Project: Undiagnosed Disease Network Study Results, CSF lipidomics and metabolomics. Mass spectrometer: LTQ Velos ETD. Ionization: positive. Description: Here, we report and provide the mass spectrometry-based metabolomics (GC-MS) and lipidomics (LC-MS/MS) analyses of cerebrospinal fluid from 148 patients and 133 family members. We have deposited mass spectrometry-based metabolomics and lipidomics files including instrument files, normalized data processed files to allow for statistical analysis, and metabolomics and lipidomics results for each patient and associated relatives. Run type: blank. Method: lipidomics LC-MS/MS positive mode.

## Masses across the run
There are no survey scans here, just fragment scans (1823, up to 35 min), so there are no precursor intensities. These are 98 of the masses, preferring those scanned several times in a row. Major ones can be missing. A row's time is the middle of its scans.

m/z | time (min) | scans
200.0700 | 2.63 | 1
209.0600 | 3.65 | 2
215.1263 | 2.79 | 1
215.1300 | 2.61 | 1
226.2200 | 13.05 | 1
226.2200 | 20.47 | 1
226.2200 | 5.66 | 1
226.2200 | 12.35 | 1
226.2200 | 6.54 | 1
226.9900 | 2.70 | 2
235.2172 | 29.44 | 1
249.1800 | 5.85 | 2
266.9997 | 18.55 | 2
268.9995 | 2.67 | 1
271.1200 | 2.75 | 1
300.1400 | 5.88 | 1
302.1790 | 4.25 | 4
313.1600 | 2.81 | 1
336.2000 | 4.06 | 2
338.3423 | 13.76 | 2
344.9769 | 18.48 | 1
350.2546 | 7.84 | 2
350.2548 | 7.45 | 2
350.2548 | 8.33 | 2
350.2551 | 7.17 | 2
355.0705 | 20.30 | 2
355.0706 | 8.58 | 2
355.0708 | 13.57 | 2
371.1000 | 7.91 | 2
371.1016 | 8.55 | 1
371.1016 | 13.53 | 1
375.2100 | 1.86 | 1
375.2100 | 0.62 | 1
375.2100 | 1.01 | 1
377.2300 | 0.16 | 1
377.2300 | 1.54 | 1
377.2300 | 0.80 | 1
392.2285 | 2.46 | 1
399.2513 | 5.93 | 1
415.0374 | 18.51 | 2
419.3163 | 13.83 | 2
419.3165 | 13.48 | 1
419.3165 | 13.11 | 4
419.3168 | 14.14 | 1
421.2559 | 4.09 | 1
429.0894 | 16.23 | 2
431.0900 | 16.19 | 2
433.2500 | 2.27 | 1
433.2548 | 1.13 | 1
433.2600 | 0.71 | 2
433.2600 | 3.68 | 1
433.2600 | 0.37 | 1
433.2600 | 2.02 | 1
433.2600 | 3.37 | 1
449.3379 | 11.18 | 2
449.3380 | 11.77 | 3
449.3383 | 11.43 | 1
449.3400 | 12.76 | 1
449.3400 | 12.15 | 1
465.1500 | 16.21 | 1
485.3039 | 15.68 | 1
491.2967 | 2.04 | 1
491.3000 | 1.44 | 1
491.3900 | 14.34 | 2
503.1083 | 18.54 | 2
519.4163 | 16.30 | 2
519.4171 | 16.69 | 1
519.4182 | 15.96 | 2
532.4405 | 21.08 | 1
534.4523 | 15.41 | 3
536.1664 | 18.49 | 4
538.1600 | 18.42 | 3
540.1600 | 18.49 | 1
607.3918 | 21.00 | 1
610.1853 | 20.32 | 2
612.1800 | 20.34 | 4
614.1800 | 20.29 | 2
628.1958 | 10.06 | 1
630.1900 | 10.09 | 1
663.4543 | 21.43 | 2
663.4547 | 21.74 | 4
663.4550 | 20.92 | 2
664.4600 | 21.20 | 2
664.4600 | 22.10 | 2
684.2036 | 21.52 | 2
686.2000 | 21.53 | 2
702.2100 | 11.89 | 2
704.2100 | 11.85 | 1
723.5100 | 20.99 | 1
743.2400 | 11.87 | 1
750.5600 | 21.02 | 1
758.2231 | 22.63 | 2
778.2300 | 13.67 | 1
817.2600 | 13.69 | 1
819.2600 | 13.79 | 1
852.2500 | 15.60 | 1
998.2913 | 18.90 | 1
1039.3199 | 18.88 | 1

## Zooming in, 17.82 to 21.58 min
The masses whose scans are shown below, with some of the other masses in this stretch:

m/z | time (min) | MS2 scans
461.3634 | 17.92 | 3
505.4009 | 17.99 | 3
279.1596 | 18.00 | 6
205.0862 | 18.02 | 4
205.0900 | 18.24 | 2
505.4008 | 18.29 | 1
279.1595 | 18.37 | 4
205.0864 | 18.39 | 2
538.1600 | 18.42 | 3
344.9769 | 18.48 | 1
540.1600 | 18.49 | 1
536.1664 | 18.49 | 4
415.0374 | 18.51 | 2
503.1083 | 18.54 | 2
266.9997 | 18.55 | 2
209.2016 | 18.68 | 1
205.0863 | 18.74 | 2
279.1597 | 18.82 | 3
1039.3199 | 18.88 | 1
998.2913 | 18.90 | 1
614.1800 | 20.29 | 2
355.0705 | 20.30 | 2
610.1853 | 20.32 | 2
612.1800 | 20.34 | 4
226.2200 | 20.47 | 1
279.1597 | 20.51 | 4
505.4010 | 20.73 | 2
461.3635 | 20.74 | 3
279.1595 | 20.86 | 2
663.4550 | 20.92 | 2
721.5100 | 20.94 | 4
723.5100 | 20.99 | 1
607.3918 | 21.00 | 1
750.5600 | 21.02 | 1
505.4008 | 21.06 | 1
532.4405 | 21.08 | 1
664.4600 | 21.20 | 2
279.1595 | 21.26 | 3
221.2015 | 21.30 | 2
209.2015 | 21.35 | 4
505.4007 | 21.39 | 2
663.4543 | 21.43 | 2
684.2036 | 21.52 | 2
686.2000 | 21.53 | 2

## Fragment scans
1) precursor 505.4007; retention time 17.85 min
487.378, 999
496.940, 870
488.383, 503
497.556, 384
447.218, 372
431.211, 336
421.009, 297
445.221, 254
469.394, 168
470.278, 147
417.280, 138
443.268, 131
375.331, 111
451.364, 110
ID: Tentative composition C30H53N2O4+. This scan alone may not settle the call. Much of the strong signal is not assigned to this ion.

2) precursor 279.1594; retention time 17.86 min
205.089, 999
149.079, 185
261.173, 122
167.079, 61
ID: Composition C16H23O4+; not identified further. This scan alone may not settle the call. Much of the strong signal is not assigned to this ion.

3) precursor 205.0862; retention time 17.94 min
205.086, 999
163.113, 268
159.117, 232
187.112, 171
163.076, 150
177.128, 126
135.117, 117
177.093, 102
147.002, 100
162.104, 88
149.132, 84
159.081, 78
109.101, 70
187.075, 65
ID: Tentative composition C12H13O3+. This scan alone may not settle the call.

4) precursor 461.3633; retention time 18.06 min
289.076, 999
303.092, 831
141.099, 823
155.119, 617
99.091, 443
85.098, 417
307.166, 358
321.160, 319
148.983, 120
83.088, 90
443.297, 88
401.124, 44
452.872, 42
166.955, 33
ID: Composition C29H49O4+; not identified further. This scan alone may not settle the call. Much of the strong signal is not assigned to this ion.

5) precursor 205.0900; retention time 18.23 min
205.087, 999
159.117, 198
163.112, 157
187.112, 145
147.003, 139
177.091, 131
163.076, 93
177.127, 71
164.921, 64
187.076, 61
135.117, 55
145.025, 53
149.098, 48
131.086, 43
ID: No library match. No confident formula.

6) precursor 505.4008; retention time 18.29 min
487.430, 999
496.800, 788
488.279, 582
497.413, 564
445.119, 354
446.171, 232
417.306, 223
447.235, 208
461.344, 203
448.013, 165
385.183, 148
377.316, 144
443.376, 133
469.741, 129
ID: Tentative composition C30H53N2O4+. This scan alone may not settle the call. Much of the strong signal is not assigned to this ion.

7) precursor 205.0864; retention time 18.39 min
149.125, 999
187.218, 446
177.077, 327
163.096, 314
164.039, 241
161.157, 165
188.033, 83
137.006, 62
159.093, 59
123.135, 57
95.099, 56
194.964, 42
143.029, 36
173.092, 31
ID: Tentative composition C12H13O3+. This scan alone may not settle the call. Much of the strong signal is not assigned to this ion.

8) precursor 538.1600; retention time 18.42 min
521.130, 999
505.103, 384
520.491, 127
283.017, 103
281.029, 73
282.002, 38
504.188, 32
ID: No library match. Tentative formulas, best first: C24H28NO13+, score 0.27; C30H24N3O7+, score 0.12.

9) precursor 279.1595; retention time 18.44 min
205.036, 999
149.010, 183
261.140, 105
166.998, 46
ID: Composition C16H23O4+; not identified further. This scan alone may not settle the call. Much of the strong signal is not assigned to this ion.

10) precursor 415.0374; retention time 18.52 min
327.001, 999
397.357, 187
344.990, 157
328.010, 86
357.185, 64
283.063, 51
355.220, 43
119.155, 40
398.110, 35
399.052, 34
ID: Likely inorganic or metal-containing ion. This scan alone may not settle the call.

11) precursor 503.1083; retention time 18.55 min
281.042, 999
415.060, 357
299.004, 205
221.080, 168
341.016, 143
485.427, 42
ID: Reads as nickel adduct ion (NiC15H31N3O10S+).

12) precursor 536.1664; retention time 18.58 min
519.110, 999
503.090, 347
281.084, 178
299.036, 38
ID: Likely siloxane background ion. This scan alone may not settle the call.

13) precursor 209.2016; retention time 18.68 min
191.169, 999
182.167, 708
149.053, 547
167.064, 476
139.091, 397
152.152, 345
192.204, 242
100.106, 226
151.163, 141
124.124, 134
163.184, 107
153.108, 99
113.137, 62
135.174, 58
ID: Composition C13H25N2+; not identified further. This scan alone may not settle the call.

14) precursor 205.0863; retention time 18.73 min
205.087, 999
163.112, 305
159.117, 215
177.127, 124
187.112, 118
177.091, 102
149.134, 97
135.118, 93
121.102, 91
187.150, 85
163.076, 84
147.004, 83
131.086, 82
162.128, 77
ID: Tentative composition C12H13O3+. This scan alone may not settle the call.

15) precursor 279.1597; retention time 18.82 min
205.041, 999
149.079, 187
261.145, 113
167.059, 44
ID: Tentative composition C16H23O4+. This scan alone may not settle the call. Much of the strong signal is not assigned to this ion.

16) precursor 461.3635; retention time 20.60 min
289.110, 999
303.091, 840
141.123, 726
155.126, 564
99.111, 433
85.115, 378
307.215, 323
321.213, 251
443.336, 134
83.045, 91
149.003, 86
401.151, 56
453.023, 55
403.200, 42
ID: Composition C29H49O4+; not identified further. This scan alone may not settle the call. Much of the strong signal is not assigned to this ion.

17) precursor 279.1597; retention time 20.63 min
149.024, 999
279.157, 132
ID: Ion C16H23O4+, likely [M+H]+ of C16H22O4; structure open. Likely class: Benzene and substituted derivatives.
Chance of each structure for C16H22O4 [M+H]+:
Dibutyl phthalate, CCCCOC(=O)c1ccccc1C(=O)OCCCC 0.26
Diisobutyl phthalate, CC(C)COC(=O)c1ccccc1C(=O)OCC(C)C 0.05
Octyl hydrogen phthalate, CCCCCCCCOC(=O)c1ccccc1C(=O)O 0.05
something else 0.64
Peaks:
279.157 C16H23O4+ (precursor)
149.024 C8H5O3+ (loss of C8H18O)

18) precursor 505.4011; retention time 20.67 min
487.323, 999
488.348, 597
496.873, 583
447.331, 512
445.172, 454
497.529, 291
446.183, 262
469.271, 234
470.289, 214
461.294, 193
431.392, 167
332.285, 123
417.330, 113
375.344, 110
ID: Tentative composition C30H53N2O4+. This scan alone may not settle the call.

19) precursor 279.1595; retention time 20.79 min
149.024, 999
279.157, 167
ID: Likely Dibutyl phthalate, CCCCOC(=O)c1ccccc1C(=O)OCCCC or a close isomer (C16H22O4, [M+H]+).
Peaks:
279.157 C16H23O4+ (precursor)
149.024 C8H5O3+ (loss of C8H18O)

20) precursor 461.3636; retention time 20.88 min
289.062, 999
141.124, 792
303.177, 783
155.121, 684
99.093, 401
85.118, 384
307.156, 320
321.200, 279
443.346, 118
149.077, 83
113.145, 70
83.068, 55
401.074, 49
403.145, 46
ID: Composition C29H49O4+; not identified further. This scan alone may not settle the call. Much of the strong signal is not assigned to this ion.

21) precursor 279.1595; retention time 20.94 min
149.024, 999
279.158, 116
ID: Ion C16H23O4+, likely [M+H]+ of C16H22O4; structure open. Likely class: Benzene and substituted derivatives.
Peaks:
279.158 C16H23O4+ (precursor)
149.024 C8H5O3+ (loss of C8H18O)

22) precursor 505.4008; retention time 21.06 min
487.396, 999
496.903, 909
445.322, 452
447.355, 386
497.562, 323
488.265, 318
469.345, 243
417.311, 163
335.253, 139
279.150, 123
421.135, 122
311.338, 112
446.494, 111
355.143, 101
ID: Tentative composition C30H53N2O4+. This scan alone may not settle the call.

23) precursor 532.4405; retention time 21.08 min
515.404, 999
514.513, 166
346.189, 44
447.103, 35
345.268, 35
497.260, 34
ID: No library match. Tentative formulas, best first: C30H62NO4S+, score 0.09.

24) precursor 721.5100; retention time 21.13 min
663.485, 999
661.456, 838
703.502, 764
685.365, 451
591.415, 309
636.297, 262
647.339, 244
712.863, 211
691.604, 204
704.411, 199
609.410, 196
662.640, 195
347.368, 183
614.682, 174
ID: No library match. Tentative formulas, best first: C39H69N4O8+, score 0.12. Neutral losses: H2O to 703.502.

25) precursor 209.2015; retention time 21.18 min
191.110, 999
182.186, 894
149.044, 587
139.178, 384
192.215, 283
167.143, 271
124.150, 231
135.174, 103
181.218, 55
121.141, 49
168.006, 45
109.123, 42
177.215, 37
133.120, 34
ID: Composition C13H25N2+; not identified further. This scan alone may not settle the call.

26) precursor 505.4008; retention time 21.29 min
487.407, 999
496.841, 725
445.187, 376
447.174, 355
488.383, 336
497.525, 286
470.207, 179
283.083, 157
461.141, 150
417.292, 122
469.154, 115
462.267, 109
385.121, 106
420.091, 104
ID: Tentative composition C30H53N2O4+. This scan alone may not settle the call.

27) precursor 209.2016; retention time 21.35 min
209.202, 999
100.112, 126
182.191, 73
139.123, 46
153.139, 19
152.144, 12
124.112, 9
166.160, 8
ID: Ion C13H25N2+, likely [M+H]+ of C13H24N2; structure open.
Peaks:
209.202 C13H25N2+ (precursor)
182.191 C12H24N+ (loss of HCN)
166.160 C11H20N+ (loss of C2H5N)
153.139 C9H17N2+ (loss of C4H8)
152.144 C10H18N+ (loss of C3H7N)
139.123 C8H15N2+ (loss of C5H10)
124.112 C8H14N+ (loss of C5H11N)
100.112 C6H14N+ (loss of C7H11N)

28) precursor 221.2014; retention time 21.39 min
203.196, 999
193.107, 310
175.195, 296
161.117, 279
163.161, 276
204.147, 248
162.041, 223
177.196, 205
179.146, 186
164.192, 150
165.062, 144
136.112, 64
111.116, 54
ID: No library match. No confident formula. Neutral losses: CH2O2 to 175.195. Fragments with one fitting formula: 136.112 C9H14N+, 111.116 C8H15+.

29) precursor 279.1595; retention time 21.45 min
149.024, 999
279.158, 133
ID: Ion C16H23O4+, likely [M+H]+ of C16H22O4; structure open.
Chance of each structure for C16H22O4 [M+H]+:
Dibutyl phthalate, CCCCOC(=O)c1ccccc1C(=O)OCCCC 0.26
Diisobutyl phthalate, CC(C)COC(=O)c1ccccc1C(=O)OCC(C)C 0.05
Octyl hydrogen phthalate, CCCCCCCCOC(=O)c1ccccc1C(=O)O 0.05
something else 0.64
Peaks:
279.158 C16H23O4+ (precursor)
149.024 C8H5O3+ (loss of C8H18O)

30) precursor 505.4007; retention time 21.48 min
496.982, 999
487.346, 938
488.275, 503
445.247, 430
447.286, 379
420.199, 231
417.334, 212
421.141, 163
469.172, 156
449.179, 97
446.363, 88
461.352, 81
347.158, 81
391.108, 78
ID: Tentative composition C30H53N2O4+. This scan alone may not settle the call. Much of the strong signal is not assigned to this ion.

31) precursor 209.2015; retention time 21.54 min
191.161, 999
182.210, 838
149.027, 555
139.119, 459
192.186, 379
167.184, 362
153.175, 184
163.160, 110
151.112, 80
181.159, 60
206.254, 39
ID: Composition C13H25N2+; not identified further. This scan alone may not settle the call.

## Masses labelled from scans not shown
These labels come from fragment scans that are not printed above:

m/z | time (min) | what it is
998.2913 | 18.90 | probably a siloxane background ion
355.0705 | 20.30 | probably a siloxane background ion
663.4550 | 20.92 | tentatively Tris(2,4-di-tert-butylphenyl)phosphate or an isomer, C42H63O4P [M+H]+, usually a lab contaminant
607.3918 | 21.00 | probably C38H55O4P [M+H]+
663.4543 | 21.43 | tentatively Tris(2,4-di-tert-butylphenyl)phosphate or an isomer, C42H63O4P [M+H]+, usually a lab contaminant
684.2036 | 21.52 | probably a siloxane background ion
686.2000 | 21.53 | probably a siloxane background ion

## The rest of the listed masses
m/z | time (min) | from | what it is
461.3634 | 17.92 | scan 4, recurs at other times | probably C29H49O4+ (the spectrum may be mixed) (perhaps background, or a peak's tail)
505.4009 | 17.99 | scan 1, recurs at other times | tentatively C30H53N2O4+ (the spectrum may be mixed) (perhaps background, or a peak's tail)
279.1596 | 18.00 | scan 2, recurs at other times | probably C16H23O4+ (the spectrum may be mixed) (perhaps background, or a peak's tail)
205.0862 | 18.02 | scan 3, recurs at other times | tentatively C12H13O3+ (perhaps background, or a peak's tail)
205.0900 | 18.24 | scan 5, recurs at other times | not assigned (perhaps background, or a peak's tail)
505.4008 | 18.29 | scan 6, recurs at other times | tentatively C30H53N2O4+ (the spectrum may be mixed) (perhaps background, or a peak's tail)
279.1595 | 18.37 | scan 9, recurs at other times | probably C16H23O4+ (the spectrum may be mixed) (perhaps background, or a peak's tail)
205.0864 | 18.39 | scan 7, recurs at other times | tentatively C12H13O3+ (the spectrum may be mixed) (perhaps background, or a peak's tail)
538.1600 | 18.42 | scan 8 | not assigned
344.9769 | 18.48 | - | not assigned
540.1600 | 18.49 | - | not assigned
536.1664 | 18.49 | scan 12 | probably a siloxane background ion
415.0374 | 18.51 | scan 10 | probably an inorganic or metal-containing ion
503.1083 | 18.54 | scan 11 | probably a nickel adduct ion
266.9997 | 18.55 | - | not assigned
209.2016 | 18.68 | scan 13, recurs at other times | probably C13H25N2+ (perhaps background, or a peak's tail)
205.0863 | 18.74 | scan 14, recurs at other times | tentatively C12H13O3+ (perhaps background, or a peak's tail)
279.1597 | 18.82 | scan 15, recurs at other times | tentatively C16H23O4+ (the spectrum may be mixed) (perhaps background, or a peak's tail)
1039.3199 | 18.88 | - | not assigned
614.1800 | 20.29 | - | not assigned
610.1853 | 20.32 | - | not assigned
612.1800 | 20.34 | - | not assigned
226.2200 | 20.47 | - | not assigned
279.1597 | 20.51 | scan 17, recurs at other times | probably C16H22O4 [M+H]+ (perhaps background, or a peak's tail)
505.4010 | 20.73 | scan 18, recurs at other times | tentatively C30H53N2O4+ (perhaps background, or a peak's tail)
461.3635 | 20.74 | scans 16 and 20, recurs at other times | probably C29H49O4+ (the spectrum may be mixed) (perhaps background, or a peak's tail)
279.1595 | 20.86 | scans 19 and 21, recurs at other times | likely Dibutyl phthalate or an isomer, C16H22O4 [M+H]+, usually a lab contaminant (perhaps background, or a peak's tail)
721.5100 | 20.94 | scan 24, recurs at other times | not assigned (perhaps background, or a peak's tail)
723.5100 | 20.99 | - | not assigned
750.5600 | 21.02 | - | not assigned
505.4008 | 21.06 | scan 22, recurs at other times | tentatively C30H53N2O4+ (perhaps background, or a peak's tail)
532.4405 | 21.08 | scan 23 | not assigned
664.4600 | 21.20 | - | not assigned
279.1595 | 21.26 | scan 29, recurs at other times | probably C16H22O4 [M+H]+ (perhaps background, or a peak's tail)
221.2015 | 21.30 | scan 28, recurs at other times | not assigned (perhaps background, or a peak's tail)
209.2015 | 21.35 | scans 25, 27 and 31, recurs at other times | probably C13H24N2 [M+H]+ (perhaps background, or a peak's tail)
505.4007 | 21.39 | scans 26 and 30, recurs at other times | tentatively C30H53N2O4+ (perhaps background, or a peak's tail)